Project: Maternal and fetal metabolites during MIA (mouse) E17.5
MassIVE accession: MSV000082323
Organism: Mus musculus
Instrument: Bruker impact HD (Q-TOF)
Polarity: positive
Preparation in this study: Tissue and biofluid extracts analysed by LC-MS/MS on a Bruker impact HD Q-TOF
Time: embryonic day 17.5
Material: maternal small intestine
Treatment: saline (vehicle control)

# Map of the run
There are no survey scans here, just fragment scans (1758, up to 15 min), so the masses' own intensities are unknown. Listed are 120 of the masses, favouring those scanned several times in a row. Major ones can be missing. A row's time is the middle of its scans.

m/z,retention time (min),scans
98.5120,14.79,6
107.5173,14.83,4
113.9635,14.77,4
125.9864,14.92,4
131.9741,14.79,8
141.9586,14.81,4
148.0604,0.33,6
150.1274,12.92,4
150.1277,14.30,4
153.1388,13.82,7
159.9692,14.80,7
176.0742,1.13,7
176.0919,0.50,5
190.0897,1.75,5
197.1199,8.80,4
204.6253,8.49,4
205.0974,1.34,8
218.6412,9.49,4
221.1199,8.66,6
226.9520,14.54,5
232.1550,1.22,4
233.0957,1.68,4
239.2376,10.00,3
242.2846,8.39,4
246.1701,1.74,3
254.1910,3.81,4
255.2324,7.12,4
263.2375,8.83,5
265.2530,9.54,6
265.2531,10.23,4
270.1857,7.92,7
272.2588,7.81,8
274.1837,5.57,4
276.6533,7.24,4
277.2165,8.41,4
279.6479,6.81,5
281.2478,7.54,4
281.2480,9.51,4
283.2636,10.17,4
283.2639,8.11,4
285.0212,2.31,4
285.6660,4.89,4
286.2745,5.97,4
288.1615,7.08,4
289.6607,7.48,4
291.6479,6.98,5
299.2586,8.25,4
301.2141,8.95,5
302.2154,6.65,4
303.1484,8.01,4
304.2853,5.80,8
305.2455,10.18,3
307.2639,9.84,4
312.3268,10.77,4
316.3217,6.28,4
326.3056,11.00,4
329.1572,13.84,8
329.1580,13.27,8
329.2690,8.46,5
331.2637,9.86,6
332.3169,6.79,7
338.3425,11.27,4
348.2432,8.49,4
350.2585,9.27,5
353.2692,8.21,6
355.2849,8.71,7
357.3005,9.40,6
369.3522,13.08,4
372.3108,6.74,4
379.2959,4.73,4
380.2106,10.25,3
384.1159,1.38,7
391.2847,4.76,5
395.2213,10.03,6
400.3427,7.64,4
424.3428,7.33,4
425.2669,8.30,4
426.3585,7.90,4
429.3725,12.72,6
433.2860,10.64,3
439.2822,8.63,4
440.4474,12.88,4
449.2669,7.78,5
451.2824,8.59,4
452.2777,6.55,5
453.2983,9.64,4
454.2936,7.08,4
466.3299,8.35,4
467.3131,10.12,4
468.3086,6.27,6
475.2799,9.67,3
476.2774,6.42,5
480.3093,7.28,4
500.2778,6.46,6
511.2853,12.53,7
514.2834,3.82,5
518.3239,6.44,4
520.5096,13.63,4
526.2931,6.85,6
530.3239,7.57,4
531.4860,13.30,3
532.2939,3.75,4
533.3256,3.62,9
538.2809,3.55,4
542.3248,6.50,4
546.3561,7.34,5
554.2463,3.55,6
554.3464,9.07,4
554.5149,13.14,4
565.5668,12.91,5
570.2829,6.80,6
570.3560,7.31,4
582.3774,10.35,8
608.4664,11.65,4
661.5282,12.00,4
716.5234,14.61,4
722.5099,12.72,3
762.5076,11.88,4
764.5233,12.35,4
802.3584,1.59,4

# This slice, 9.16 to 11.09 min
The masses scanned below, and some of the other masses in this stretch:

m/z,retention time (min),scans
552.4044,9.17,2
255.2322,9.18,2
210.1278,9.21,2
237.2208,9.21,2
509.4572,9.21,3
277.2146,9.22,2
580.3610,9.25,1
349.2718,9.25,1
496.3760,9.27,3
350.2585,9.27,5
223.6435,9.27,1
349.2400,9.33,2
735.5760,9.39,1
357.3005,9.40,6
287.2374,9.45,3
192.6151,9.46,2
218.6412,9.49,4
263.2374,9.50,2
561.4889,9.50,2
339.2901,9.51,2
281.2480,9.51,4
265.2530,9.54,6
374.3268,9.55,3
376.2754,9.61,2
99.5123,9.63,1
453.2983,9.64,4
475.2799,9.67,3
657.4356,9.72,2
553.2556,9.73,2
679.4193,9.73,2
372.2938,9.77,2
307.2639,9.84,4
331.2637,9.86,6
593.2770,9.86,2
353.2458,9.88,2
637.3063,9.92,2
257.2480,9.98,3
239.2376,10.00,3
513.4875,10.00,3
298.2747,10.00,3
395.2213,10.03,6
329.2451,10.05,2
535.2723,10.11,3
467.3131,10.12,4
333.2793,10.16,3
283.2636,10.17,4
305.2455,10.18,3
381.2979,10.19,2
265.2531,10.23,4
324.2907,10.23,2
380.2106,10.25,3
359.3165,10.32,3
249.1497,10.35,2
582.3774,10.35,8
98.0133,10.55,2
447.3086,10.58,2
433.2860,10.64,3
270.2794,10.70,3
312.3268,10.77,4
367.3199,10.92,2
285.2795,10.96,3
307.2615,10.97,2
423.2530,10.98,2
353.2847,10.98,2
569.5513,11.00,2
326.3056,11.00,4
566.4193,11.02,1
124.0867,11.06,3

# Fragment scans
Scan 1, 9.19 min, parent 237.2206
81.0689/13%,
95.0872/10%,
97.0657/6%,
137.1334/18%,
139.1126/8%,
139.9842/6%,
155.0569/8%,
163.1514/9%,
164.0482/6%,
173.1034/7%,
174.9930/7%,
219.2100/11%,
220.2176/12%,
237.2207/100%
The ion is C16H29O+. This scan alone may not settle the call.

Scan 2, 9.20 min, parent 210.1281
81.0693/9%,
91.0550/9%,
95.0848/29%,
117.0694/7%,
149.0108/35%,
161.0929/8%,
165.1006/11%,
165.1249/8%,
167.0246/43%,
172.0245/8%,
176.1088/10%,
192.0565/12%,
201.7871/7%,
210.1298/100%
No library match. No formula scored well. Small ions: 117.0694 C9H9+.

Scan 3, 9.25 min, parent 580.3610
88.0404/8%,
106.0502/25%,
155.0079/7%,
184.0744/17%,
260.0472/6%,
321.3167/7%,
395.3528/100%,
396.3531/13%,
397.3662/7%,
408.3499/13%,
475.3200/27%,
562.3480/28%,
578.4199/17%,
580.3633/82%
C28H55NO9P+; most likely C28H54NO9P as [M+H]+. No structure assigned.
Annotated peaks: 580.3633 = precursor; 397.3662 = C25H49O3+ loss of C3H6NO6P; 395.3528 = C25H47O3+ loss of C3H8NO6P; 260.0472 = C13H11NO3P+; 106.0502 = C3H8NO3+

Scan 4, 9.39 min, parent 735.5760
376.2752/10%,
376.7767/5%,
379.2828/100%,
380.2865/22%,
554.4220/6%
The ion is C42H80NaO8+.
Annotated peaks: 379.2828 = C21H40NaO4+; 376.2752 = C27H36O+•

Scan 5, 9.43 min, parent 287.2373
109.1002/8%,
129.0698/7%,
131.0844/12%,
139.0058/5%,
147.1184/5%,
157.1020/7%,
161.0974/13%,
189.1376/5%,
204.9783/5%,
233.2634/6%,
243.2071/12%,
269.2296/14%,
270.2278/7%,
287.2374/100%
Tentative composition C20H31O+.

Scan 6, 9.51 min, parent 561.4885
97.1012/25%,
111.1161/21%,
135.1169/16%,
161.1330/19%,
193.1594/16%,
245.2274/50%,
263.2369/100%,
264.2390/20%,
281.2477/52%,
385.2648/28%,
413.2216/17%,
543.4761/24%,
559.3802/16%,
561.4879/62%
The ion is C36H65O4+. Class: Fatty Acyls.
Annotated peaks: 561.4879 = precursor; 543.4761 = C36H63O3+ loss of H2O; 281.2477 = C18H33O2+; 263.2369 = C18H31O+; 193.1594 = C13H21O+; 161.1330 = C12H17+; 135.1169 = C10H15+; 111.1161 = C8H15+; 97.1012 = C7H13+

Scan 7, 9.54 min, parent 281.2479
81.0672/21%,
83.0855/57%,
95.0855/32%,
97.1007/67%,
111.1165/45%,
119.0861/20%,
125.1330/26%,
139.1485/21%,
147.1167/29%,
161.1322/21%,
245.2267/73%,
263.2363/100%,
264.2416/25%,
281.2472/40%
The ion is C18H33O2+. Class: Fatty Acyls.
Annotated peaks: 281.2472 = precursor; 263.2363 = C18H31O+ loss of H2O; 245.2267 = C18H29+ loss of 2 H2O; 147.1167 = C11H15+; 139.1485 = C10H19+ loss of C8H14O2; 125.1330 = C9H17+ loss of C9H16O2; 119.0861 = C9H11+; 111.1165 = C8H15+ loss of C10H18O2; 97.1007 = C7H13+ loss of C11H20O2; 95.0855 = C7H11+ loss of C11H22O2; 83.0855 = C6H11+ loss of C12H22O2

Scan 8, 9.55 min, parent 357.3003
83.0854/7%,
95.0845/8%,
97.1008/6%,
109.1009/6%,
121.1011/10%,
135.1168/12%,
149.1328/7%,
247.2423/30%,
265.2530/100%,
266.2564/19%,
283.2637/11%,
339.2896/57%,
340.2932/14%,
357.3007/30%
[M+H]+ of MG 18:1, C21H40O4; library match, given at the level the spectrum supports.
Annotated peaks: 357.3007 = precursor; 339.2896 = C21H39O3+ loss of H2O; 283.2637 = C18H35O2+ loss of C3H6O2; 265.2530 = C18H33O+ loss of C3H8O3; 247.2423 = C18H31+; 149.1328 = C11H17+; 135.1168 = C10H15+; 121.1011 = C9H13+; 109.1009 = C8H13+; 97.1008 = C7H13+; 95.0845 = C7H11+; 83.0854 = C6H11+

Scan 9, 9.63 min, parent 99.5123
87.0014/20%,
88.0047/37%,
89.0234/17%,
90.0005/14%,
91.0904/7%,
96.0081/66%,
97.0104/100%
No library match. No formula scored well.

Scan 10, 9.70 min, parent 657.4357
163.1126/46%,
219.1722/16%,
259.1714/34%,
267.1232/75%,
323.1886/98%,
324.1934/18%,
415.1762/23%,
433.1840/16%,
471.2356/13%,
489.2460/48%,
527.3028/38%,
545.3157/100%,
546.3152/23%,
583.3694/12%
The ion is C39H61O8+. This scan alone may not settle the call.

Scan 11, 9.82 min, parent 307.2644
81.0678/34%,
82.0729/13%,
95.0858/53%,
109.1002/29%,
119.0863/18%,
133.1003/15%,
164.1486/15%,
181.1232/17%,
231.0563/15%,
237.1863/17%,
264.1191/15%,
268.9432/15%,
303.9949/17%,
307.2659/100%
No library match. No formula scored well. Small ions: 95.0858 C7H11+.

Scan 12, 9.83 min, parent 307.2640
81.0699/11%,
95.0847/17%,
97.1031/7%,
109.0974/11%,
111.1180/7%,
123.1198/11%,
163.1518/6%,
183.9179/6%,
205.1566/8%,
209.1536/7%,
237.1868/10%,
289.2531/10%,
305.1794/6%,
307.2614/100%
The ion is C20H35O2+.

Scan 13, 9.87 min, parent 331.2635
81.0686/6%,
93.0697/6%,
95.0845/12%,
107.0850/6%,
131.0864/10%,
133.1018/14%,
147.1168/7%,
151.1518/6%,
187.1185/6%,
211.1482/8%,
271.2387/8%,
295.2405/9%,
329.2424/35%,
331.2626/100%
The ion is C22H35O2+.

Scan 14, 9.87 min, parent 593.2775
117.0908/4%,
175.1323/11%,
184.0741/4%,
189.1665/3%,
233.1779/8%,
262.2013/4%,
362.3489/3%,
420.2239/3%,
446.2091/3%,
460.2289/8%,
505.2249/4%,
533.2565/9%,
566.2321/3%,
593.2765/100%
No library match. No formula scored well. Mass differences fit C2H4O2 to 533.2565. Small ions: 117.0908 C6H13O2+.

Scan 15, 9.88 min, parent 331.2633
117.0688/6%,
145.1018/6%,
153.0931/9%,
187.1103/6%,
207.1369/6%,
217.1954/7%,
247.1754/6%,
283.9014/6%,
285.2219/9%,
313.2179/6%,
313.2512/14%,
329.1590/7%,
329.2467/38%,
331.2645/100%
The ion is C22H35O2+.

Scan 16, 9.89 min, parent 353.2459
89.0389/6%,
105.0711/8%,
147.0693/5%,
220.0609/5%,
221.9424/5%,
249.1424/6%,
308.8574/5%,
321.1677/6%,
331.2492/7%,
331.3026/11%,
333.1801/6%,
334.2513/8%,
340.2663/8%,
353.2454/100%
Tentative composition C22H34NaO2+. This ion alone may not settle the call.

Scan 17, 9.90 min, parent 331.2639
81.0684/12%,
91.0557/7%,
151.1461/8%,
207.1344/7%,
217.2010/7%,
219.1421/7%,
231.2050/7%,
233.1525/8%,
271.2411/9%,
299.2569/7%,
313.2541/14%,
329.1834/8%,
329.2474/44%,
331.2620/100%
The ion is C22H35O2+.

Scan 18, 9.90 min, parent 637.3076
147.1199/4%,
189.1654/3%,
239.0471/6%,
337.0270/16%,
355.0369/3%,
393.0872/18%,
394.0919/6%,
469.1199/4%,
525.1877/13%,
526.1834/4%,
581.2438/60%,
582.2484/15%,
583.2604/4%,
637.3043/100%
Tentative composition C33H51O8P2+.
Candidates for C33H50O8P2 [M+H]+, with the chance of each: 28% CC(C)(C)c1ccc(OP2(=O)OCC3(CO2)COP(=O)(Oc2ccc(C(C)(C)C)cc2C(C)(C)C)OC3)c(C(C)(C)C)c1; 72% not listed
Annotated peaks: 637.3043 = precursor; 581.2438 = C29H43O8P2+ loss of C4H8; 393.0872 = C15H23O8P2+; 337.0270 = C18H10O5P+; 239.0471 = C11H12O4P+

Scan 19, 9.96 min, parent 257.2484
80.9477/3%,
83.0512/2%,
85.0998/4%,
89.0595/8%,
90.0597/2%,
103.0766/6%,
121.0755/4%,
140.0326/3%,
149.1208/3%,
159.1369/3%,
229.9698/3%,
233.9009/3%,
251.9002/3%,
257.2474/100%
The ion is C16H33O2+. This scan alone may not settle the call.

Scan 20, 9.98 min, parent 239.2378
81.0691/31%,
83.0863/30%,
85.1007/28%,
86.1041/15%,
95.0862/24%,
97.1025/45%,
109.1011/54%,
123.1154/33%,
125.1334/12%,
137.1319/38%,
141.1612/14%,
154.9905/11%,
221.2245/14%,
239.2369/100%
Tentative composition C16H31O+.
Candidates for C16H32O2 [M+H-H2O]+, with the chance of each: 21% Palmitic acid, CCCCCCCCCCCCCCCC(=O)O; 79% not listed
Annotated peaks: 239.2369 = precursor; 137.1319 = C10H17+ loss of C6H14O; 109.1011 = C8H13+ loss of C8H18O; 95.0862 = C7H11+ loss of C9H20O; 85.1007 = C6H13+ loss of C10H18O; 83.0863 = C6H11+ loss of C10H20O; 81.0691 = C6H9+ loss of C10H22O

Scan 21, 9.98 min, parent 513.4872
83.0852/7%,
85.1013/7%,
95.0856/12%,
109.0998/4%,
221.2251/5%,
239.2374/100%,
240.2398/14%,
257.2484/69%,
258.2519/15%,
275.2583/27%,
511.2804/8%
The ion is C32H65O4+.
Annotated peaks: 275.2583 = C16H35O3+; 239.2374 = C16H31O+; 95.0856 = C7H11+; 85.1013 = C6H13+; 83.0852 = C6H11+

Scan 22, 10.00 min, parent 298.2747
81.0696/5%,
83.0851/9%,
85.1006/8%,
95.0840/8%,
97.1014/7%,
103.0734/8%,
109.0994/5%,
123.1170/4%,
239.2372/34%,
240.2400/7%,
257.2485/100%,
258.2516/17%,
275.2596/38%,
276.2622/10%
The ion is C18H36NO2+.

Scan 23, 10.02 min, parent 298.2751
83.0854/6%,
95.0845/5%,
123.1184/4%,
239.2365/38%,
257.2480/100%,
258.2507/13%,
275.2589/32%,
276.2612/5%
Tentative composition C18H36NO2+. This scan alone may not settle the call.
Annotated peaks: 257.2480 = C16H33O2+ loss of C2H3N; 239.2365 = C16H31O+ loss of C2H5NO; 95.0845 = C7H11+; 83.0854 = C6H11+

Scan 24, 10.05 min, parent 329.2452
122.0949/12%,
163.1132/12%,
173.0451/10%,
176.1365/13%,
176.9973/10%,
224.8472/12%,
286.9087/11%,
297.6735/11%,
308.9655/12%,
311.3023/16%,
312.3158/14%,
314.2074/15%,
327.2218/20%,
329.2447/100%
The ion is C20H34NaO2+. This ion alone may not settle the call. Much of the strong signal is not assigned to this ion.

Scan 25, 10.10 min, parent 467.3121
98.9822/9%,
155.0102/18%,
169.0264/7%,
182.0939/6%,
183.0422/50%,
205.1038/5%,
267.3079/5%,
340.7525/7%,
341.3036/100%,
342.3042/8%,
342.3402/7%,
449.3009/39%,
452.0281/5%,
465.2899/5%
C23H48O7P+; most likely C23H47O7P as [M+H]+. No structure assigned.

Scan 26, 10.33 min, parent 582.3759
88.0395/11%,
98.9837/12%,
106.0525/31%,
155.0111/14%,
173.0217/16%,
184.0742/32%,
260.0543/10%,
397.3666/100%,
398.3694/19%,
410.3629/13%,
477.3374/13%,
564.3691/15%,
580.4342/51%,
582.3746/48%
Lipid LPS 22:0 (C28H56NO9P, [M+H]+); chains and positions are not fixed.
Annotated peaks: 582.3746 = precursor; 410.3629 = C25H48NO3+ loss of C3H9O6P; 397.3666 = C25H49O3+ loss of C3H8NO6P; 184.0742 = C5H15NO4P+; 173.0217 = C3H10O6P+; 155.0111 = C3H8O5P+; 98.9837 = H4O4P+; 88.0395 = C3H6NO2+

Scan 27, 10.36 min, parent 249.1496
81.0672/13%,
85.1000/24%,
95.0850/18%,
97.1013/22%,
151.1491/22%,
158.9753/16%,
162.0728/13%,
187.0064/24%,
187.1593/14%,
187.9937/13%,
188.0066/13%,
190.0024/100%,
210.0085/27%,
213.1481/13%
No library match. No formula scored well. Small ions: 97.1013 C7H13+, 95.0850 C7H11+.

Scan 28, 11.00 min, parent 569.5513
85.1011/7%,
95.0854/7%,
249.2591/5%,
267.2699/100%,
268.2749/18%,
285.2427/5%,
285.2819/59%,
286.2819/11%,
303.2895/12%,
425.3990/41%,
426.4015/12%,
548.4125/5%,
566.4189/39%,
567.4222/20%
The ion is C36H73O4+.

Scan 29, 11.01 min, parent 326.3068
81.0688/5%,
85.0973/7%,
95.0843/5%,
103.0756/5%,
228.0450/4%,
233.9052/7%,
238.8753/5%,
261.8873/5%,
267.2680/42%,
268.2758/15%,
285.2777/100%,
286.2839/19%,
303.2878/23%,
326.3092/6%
Tentative composition C20H40NO2+. This scan alone may not settle the call.
Annotated peaks: 285.2777 = C18H37O2+ loss of C2H3N; 267.2680 = C18H35O+ loss of C2H5NO; 103.0756 = C5H11O2+

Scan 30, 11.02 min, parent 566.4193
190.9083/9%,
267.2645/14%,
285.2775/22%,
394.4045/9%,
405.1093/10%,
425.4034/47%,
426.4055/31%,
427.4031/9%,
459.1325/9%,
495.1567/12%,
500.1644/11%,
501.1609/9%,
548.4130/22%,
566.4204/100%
Tentative composition C29H61NO7P+.

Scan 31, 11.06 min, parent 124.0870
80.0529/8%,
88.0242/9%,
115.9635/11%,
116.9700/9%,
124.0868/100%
Tentative composition C6H10N3+.

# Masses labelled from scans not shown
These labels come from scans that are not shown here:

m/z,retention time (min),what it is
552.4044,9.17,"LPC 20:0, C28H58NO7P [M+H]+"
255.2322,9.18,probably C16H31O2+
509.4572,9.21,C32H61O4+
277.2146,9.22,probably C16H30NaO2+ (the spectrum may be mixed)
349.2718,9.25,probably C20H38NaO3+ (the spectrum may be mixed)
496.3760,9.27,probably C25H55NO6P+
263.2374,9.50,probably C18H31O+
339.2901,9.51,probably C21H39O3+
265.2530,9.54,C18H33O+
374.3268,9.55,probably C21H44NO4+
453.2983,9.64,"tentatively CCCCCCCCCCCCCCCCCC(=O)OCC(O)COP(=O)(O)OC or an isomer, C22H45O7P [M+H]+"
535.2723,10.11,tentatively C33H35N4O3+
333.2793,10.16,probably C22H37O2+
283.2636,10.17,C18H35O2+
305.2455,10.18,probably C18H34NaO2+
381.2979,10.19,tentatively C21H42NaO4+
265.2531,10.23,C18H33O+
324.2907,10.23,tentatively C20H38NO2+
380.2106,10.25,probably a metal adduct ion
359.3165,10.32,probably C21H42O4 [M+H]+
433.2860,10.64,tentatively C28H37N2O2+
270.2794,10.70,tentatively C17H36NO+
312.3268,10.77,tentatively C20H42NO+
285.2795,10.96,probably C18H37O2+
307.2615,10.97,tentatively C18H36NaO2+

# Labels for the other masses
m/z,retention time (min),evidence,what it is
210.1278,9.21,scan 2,unlabelled
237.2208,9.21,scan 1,probably C16H29O+
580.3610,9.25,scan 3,probably C28H54NO9P [M+H]+
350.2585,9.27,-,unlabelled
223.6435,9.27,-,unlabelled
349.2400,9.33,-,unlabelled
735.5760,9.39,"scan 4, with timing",probably [2M+Na]+ of the molecule that gives 357.3005 (putatively MG 18:1)
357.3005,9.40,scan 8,"putatively MG 18:1, C21H40O4 [M+H]+"
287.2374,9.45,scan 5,tentatively C20H31O+
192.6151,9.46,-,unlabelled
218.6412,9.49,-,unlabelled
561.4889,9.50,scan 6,C36H65O4+
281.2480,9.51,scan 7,C18H33O2+
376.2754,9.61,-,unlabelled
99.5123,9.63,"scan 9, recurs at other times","unlabelled (perhaps background, or a peak's tail)"
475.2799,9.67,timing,probably [M+Na]+ of the molecule that gives 453.2983 (tentatively CCCCCCCCCCCCCCCCCC(=O)OCC(O)COP(=O)(O)OC or an isomer)
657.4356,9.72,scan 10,probably C39H61O8+
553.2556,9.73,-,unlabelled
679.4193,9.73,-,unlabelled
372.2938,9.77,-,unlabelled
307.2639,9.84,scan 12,probably C20H35O2+
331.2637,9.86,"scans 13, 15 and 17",probably C22H35O2+
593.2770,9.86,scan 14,unlabelled
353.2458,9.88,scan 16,tentatively C22H34NaO2+
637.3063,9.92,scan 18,tentatively C33H51O8P2+
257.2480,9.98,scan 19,probably C16H33O2+
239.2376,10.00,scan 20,tentatively C16H31O+
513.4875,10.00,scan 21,C32H65O4+
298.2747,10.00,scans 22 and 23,probably C18H36NO2+
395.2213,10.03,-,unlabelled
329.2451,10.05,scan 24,probably C20H34NaO2+ (the spectrum may be mixed)
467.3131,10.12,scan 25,probably C23H47O7P [M+H]+
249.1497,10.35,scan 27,unlabelled
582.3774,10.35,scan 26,"LPS 22:0, C28H56NO9P [M+H]+"
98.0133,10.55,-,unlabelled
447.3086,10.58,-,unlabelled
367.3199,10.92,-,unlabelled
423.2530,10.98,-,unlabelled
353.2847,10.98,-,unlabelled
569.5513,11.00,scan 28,probably C36H73O4+
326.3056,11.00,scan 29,tentatively C20H40NO2+
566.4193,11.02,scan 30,tentatively C29H61NO7P+
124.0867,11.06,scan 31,tentatively C6H10N3+

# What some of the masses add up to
- At 9.40 min, 2 masses probably come from one molecule, putatively MG 18:1 (C21H40O4): 357.3005 [M+H]+ and 735.5760 [2M+Na]+.
- At 9.64 min, 2 masses probably come from one molecule, tentatively CCCCCCCCCCCCCCCCCC(=O)OCC(O)COP(=O)(O)OC or an isomer (C22H45O7P): 453.2983 [M+H]+ and 475.2799 [M+Na]+.